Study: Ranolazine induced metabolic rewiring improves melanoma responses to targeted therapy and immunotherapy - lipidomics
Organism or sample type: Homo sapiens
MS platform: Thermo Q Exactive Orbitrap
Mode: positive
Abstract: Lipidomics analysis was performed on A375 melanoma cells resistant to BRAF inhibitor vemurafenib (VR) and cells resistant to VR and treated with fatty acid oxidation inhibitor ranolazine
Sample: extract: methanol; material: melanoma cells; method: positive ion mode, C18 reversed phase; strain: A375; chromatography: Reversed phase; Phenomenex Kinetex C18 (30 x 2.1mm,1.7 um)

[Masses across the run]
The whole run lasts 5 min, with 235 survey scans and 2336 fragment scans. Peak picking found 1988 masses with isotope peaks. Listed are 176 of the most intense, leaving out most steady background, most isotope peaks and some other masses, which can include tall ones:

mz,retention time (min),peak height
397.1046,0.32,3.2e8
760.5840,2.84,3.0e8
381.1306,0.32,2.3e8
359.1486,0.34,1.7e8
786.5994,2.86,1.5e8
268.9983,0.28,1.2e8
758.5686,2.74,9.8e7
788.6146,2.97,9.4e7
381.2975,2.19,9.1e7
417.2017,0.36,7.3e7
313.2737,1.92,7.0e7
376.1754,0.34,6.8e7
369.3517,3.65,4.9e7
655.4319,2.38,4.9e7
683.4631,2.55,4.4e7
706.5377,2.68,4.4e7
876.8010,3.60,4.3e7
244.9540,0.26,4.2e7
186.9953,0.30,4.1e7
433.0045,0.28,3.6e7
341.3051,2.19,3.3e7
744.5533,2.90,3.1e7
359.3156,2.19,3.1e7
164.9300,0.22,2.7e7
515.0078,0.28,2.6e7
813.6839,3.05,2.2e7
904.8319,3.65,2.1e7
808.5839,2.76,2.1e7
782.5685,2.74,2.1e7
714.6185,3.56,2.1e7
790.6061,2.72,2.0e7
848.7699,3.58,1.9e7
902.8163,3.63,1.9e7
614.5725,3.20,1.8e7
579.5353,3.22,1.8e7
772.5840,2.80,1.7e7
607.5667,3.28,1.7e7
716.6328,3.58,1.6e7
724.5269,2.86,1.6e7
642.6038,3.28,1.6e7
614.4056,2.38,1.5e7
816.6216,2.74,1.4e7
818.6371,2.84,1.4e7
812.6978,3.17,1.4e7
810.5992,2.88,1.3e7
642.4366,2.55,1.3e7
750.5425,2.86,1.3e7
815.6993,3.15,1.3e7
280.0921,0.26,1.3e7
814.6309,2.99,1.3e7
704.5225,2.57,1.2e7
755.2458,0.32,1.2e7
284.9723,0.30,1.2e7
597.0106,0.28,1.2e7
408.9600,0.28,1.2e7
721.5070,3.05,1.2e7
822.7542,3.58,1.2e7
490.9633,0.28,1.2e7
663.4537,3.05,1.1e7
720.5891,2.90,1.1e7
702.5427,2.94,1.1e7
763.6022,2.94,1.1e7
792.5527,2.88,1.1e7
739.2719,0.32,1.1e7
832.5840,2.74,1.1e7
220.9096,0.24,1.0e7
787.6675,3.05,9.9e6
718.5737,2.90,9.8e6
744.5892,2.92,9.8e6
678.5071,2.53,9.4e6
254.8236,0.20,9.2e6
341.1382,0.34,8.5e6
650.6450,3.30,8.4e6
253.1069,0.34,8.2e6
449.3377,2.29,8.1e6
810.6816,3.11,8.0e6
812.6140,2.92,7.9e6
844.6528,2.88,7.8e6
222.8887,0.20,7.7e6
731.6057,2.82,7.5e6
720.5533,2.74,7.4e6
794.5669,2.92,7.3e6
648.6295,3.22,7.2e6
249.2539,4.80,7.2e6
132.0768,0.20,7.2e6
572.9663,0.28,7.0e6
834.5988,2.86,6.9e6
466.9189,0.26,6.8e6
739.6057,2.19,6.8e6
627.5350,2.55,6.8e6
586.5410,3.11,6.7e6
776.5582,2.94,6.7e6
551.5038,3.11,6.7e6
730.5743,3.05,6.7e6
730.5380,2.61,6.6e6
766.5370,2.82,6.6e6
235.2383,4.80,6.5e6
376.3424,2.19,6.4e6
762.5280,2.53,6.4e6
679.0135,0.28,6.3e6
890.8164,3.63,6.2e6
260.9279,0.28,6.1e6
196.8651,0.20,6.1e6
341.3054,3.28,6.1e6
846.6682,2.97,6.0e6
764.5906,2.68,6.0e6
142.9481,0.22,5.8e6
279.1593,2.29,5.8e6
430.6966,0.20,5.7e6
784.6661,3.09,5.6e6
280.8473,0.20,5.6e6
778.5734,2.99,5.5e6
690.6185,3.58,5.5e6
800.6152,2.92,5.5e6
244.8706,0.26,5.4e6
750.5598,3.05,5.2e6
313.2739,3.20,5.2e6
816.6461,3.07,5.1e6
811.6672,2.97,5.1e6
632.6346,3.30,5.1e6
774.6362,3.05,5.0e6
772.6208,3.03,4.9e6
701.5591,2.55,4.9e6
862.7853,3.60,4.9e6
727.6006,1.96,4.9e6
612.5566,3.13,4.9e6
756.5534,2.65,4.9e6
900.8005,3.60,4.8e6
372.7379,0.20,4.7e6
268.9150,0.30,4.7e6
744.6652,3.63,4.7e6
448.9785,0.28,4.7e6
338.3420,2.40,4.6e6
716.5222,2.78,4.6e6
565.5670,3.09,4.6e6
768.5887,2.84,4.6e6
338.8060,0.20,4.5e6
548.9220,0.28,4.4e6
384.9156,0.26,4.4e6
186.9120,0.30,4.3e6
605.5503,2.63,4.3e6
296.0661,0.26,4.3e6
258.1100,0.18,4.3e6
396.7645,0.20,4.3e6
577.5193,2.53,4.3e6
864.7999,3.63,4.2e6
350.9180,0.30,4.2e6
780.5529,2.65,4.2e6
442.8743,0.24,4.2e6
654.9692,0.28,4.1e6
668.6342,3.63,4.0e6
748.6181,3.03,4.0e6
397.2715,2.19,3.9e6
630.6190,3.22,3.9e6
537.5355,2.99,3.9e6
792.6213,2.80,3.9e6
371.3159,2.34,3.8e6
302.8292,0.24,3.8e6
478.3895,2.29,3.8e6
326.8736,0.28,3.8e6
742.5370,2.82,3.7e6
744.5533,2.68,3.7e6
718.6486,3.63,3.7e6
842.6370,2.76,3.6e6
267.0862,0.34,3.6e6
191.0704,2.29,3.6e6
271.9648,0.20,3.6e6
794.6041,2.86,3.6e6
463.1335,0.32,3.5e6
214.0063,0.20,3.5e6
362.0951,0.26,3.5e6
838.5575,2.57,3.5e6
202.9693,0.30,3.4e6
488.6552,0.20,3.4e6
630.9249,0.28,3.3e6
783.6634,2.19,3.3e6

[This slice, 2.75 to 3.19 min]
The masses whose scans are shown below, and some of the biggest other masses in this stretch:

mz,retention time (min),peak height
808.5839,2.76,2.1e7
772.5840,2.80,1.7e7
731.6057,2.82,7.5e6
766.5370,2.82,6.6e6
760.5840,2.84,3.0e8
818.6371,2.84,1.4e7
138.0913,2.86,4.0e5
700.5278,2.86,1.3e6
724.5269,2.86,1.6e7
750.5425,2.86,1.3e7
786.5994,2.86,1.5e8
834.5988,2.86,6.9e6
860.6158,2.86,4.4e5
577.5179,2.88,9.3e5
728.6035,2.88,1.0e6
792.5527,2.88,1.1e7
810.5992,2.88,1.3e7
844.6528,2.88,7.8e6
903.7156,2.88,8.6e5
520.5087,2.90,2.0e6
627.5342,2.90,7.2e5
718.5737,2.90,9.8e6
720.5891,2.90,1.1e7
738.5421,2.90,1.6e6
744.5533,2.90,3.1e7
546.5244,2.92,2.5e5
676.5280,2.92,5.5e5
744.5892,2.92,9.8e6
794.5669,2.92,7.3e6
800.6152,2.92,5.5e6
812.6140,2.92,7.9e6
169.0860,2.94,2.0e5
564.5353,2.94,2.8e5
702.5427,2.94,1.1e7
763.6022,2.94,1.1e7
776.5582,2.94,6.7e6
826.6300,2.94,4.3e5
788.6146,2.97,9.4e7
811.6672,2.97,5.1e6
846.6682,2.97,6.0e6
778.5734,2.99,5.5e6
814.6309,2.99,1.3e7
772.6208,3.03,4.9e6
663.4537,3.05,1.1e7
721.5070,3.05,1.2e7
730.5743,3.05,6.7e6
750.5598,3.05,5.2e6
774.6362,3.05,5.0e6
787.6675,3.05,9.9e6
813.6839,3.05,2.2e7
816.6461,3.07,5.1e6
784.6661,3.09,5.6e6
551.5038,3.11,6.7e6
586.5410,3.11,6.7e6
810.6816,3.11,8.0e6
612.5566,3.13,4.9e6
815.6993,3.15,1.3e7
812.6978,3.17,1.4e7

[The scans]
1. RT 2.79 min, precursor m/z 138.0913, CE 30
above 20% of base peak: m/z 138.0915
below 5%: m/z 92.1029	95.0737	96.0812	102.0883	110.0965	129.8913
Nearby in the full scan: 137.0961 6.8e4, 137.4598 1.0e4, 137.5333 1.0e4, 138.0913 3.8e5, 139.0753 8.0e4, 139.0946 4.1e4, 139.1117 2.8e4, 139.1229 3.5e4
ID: Losses from the precursor: CO to 110.0965, C2H2O to 96.0812. The ion is C8H12NO+. This scan alone may not settle the call.

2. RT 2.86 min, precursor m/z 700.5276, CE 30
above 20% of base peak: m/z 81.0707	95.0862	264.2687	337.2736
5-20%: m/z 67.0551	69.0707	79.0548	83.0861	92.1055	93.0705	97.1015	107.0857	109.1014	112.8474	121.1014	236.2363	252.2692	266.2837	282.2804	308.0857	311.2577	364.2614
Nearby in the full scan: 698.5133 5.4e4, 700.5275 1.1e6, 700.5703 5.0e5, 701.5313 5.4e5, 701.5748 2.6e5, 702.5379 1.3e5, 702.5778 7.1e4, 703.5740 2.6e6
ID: Fragment formulas: 109.1014 C8H13+, 95.0862 C7H11+, 81.0707 C6H9+, 69.0707 C5H9+. The ion is C39H75NO7P+.

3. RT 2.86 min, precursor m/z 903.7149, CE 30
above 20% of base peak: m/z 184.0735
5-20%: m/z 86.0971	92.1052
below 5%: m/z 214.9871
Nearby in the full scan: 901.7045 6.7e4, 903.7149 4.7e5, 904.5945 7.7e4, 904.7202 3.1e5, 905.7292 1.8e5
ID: Tentatively the lipid PC 42:2;O (C50H96NO9P, [M+NH4]+). (p = 0.60)

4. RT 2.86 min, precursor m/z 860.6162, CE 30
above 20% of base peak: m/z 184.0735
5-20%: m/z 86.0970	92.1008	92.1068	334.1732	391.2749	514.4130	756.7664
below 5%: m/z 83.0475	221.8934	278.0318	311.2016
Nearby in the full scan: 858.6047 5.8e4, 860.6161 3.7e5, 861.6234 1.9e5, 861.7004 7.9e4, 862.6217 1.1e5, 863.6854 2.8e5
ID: PC 42:7, C50H86NO8P, [M+H]+; phosphatidylcholine by its class-specific fragments. Only the total of carbons and double bonds is known.

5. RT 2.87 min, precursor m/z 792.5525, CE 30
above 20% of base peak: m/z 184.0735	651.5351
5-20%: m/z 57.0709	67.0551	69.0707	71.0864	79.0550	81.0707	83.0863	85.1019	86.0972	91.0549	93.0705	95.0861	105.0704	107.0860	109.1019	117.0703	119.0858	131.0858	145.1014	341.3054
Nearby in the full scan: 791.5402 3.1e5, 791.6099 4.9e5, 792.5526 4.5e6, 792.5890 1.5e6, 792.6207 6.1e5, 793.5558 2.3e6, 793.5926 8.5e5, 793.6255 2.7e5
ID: Losses from the precursor: C2H8NO4P to 651.5351. Assigned ions: 184.0735 C5H15NO4P+, 81.0707 C6H9+. Tentative composition C45H79NO8P+. (p = 0.85) Likely class: Glycerophospholipids.

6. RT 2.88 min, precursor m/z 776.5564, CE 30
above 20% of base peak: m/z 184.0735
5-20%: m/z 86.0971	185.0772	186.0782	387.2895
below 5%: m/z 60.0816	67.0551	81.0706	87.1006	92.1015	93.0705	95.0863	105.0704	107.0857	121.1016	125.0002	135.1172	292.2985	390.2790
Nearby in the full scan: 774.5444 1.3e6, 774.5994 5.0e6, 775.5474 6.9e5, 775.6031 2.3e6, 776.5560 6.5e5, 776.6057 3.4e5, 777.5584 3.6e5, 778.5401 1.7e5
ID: The ion is C45H79NO7P+. (p = 0.92) Likely class: Glycerophospholipids.

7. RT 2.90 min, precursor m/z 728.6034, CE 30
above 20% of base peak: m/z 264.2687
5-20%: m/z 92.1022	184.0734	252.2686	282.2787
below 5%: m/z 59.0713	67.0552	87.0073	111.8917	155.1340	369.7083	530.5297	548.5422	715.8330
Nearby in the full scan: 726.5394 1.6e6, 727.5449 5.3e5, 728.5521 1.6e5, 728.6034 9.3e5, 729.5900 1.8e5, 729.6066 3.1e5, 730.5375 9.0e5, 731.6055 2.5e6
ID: hexosylceramide; HexCer 18:1;O2/18:0; C42H81NO8; [M+H]+. Double-bond positions are not determined.

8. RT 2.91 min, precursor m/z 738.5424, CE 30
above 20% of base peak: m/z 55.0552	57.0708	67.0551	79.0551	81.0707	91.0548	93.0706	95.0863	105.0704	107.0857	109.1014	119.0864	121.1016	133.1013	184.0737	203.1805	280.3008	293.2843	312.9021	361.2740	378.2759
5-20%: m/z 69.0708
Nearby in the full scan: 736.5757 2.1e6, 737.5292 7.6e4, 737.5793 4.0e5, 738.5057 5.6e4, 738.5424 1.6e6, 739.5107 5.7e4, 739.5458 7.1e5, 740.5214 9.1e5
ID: The ion is C42H77NO7P+. (p = 0.99) Likely class: Glycerophospholipids.

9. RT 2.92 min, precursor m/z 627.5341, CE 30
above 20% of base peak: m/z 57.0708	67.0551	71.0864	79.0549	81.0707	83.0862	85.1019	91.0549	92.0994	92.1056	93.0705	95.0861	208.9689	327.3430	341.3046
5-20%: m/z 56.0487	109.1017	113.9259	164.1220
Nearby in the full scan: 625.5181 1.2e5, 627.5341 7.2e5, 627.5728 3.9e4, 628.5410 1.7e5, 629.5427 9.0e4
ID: Tentative composition C41H71O4+. The call may need more than this one scan. (p = 0.62)

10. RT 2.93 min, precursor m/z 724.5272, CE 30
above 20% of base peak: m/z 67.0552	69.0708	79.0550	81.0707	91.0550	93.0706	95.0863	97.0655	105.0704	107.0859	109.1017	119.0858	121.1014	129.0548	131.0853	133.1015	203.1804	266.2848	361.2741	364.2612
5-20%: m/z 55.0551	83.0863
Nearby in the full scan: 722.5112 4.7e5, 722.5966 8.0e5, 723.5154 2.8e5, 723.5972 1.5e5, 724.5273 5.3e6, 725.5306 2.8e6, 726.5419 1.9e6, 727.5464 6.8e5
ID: Fragment formulas: 95.0863 C7H11+, 81.0707 C6H9+, 67.0552 C5H7+. The ion is C41H75NO7P+. (p = 1.00) Likely class: Glycerophospholipids.

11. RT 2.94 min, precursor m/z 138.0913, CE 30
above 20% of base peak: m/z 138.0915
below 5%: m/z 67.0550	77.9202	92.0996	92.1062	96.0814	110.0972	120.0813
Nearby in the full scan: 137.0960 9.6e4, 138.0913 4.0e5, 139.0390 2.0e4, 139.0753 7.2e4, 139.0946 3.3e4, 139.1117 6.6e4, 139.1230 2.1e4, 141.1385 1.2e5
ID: Losses from the precursor: H2O to 120.0813, CO to 110.0972, C2H2O to 96.0814. The ion is C8H12NO+.

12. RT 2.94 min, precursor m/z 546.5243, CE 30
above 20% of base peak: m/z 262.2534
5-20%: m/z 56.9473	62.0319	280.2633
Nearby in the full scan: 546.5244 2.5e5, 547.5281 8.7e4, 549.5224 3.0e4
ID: Likely formula C36H69NO3 ([M+H-H2O]+, ion C36H68NO2+). (p = 0.81) Likely class: Fatty Acyls.

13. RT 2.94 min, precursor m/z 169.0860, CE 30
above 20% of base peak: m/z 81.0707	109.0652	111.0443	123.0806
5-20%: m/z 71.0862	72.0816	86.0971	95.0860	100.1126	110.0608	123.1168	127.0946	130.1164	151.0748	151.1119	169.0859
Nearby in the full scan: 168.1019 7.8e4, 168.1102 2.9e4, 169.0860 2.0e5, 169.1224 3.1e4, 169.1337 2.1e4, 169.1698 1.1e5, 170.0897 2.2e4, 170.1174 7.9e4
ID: Losses from the precursor: CH2O2 to 123.0806, C2H4O2 to 109.0652. Fragments with one fitting formula: 110.0608 C6H8NO+, 109.0652 C7H9O+, 95.0860 C7H11+, 81.0707 C6H9+, 71.0862 C5H11+.

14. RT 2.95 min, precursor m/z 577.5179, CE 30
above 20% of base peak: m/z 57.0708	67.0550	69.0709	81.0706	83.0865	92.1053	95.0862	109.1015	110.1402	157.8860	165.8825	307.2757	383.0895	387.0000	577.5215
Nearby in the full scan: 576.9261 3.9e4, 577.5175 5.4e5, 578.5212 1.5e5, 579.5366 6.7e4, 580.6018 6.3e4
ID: Tentative composition C37H69O4+. (p = 0.65)

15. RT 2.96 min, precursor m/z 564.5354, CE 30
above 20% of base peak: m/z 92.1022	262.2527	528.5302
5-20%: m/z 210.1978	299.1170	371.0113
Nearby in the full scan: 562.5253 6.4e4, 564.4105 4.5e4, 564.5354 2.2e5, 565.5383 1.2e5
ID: The ion is C36H70NO3+. This scan alone may not settle the call.

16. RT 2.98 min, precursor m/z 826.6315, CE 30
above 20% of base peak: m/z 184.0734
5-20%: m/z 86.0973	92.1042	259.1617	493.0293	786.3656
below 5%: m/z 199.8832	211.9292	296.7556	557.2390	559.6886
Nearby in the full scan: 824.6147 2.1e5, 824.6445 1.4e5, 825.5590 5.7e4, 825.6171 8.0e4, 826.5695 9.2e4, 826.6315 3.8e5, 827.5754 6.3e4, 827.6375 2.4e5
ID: Tentative composition C47H89NO8P+. This scan alone may not settle the call. (p = 0.85)

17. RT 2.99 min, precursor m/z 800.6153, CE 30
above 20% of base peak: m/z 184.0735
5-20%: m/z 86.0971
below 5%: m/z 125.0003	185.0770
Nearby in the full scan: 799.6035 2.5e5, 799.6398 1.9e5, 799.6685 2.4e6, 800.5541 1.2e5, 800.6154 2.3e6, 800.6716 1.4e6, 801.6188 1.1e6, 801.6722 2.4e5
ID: The ion is C45H87NO8P+. (p = 1.00) Likely class: Glycerophospholipids.

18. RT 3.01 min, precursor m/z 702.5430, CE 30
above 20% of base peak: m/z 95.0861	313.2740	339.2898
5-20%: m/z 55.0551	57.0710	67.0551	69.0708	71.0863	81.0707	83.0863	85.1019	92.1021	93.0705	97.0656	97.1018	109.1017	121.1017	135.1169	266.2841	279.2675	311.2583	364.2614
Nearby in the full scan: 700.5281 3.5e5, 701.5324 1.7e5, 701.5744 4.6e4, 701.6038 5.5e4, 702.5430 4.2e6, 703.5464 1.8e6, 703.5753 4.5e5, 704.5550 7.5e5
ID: The ion is C39H77NO7P+. (p = 0.99) Likely class: Glycerophospholipids.

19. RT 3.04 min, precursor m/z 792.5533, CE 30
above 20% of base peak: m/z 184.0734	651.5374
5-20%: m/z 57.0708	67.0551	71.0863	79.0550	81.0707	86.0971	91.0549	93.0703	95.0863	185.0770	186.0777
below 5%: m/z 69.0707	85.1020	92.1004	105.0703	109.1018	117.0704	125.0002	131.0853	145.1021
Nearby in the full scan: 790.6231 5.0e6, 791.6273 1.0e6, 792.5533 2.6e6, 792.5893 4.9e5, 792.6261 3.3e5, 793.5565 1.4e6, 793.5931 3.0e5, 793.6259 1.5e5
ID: Losses from the precursor: C2H8NO4P to 651.5374. Fragments: 184.0734 C5H15NO4P+, 95.0863 C7H11+, 91.0549 C7H7+, 86.0971 C5H12N+, 81.0707 C6H9+, 57.0708 C4H9+. Tentative composition C45H79NO8P+. (p = 0.85) Likely class: Glycerophospholipids.

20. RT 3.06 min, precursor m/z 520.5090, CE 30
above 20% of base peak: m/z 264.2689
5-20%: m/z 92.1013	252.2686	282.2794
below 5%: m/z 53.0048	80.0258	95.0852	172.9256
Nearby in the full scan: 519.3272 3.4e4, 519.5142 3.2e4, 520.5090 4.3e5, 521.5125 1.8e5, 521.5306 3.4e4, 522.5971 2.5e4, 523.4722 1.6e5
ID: The ion is C34H66NO2+.

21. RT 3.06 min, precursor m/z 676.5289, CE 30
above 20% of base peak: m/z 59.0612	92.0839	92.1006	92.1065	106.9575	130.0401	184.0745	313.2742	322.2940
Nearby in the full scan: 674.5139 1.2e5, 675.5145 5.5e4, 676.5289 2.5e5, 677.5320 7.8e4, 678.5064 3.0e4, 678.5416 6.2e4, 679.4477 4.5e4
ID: ether phosphatidylcholine; PC O-29:1; C37H74NO7P; [M+H]+. Sum composition; the individual chains are not resolved.

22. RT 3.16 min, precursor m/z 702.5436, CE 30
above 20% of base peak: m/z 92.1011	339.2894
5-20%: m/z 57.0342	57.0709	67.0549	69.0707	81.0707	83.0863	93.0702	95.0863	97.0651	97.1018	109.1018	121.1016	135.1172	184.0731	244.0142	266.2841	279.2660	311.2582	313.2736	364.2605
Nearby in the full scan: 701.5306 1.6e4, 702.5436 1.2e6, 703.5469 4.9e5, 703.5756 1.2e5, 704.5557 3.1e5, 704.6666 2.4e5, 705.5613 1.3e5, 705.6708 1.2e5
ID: Peaks explained: 83.0863 C6H11+, 81.0707 C6H9+, 69.0707 C5H9+. The ion is C39H77NO7P+.

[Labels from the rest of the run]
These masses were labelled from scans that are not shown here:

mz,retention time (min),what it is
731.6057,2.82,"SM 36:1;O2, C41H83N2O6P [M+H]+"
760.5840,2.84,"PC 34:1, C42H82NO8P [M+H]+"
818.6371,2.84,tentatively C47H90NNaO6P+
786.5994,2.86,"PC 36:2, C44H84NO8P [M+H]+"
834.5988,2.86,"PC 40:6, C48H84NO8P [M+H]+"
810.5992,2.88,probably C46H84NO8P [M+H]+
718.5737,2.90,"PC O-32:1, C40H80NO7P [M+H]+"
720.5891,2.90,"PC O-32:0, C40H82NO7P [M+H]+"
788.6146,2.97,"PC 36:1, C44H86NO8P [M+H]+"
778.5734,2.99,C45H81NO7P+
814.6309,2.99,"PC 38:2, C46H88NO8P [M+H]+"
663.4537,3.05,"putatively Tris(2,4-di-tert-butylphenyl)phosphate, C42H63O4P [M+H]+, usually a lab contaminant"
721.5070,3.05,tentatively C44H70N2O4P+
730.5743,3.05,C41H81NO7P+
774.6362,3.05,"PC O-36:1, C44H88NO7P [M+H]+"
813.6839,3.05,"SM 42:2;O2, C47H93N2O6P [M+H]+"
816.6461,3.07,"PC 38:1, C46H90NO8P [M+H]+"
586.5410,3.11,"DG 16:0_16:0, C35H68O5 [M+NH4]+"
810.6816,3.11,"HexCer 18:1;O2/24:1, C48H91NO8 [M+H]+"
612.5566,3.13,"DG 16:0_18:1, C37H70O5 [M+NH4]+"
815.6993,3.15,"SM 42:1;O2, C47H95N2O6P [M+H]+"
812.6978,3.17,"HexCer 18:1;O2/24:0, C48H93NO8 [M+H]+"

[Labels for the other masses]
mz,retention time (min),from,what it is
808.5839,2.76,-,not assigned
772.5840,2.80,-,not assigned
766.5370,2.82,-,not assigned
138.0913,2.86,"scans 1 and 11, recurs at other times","probably C8H12NO+ (perhaps background, or a peak's tail)"
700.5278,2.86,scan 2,probably C39H75NO7P+
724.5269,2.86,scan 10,C41H75NO7P+
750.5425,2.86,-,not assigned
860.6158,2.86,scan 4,"PC 42:7, C50H86NO8P [M+H]+"
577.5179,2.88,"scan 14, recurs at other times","tentatively C37H69O4+ (perhaps background, or a peak's tail)"
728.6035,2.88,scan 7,"HexCer 18:1;O2/18:0, C42H81NO8 [M+H]+"
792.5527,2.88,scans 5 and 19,tentatively C45H79NO8P+
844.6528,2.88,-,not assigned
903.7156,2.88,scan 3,"tentatively PC 42:2;O, C50H96NO9P [M+NH4]+"
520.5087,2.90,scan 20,probably C34H66NO2+
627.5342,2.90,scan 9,tentatively C41H71O4+
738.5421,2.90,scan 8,C42H77NO7P+
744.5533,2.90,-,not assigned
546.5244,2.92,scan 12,probably C36H69NO3 [M+H-H2O]+
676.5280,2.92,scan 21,"PC O-29:1, C37H74NO7P [M+H]+"
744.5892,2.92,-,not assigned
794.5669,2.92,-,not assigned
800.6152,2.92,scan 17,C45H87NO8P+
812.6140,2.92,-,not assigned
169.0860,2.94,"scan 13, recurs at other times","not assigned (perhaps background, or a peak's tail)"
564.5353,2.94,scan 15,probably C36H70NO3+
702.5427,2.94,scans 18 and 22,C39H77NO7P+
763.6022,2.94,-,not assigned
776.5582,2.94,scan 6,C45H79NO7P+
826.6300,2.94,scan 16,tentatively C47H89NO8P+
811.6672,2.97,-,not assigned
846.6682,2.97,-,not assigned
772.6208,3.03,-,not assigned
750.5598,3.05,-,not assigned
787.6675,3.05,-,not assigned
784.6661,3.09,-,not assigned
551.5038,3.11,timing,probably [M+H-H2O]+ of the molecule that gives 586.5410 (DG 16:0_16:0)

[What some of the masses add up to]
- At 3.11 min, 2 masses probably come from one molecule, DG 16:0_16:0 (C35H68O5): 586.5410 [M+NH4]+ and 551.5038 [M+H-H2O]+.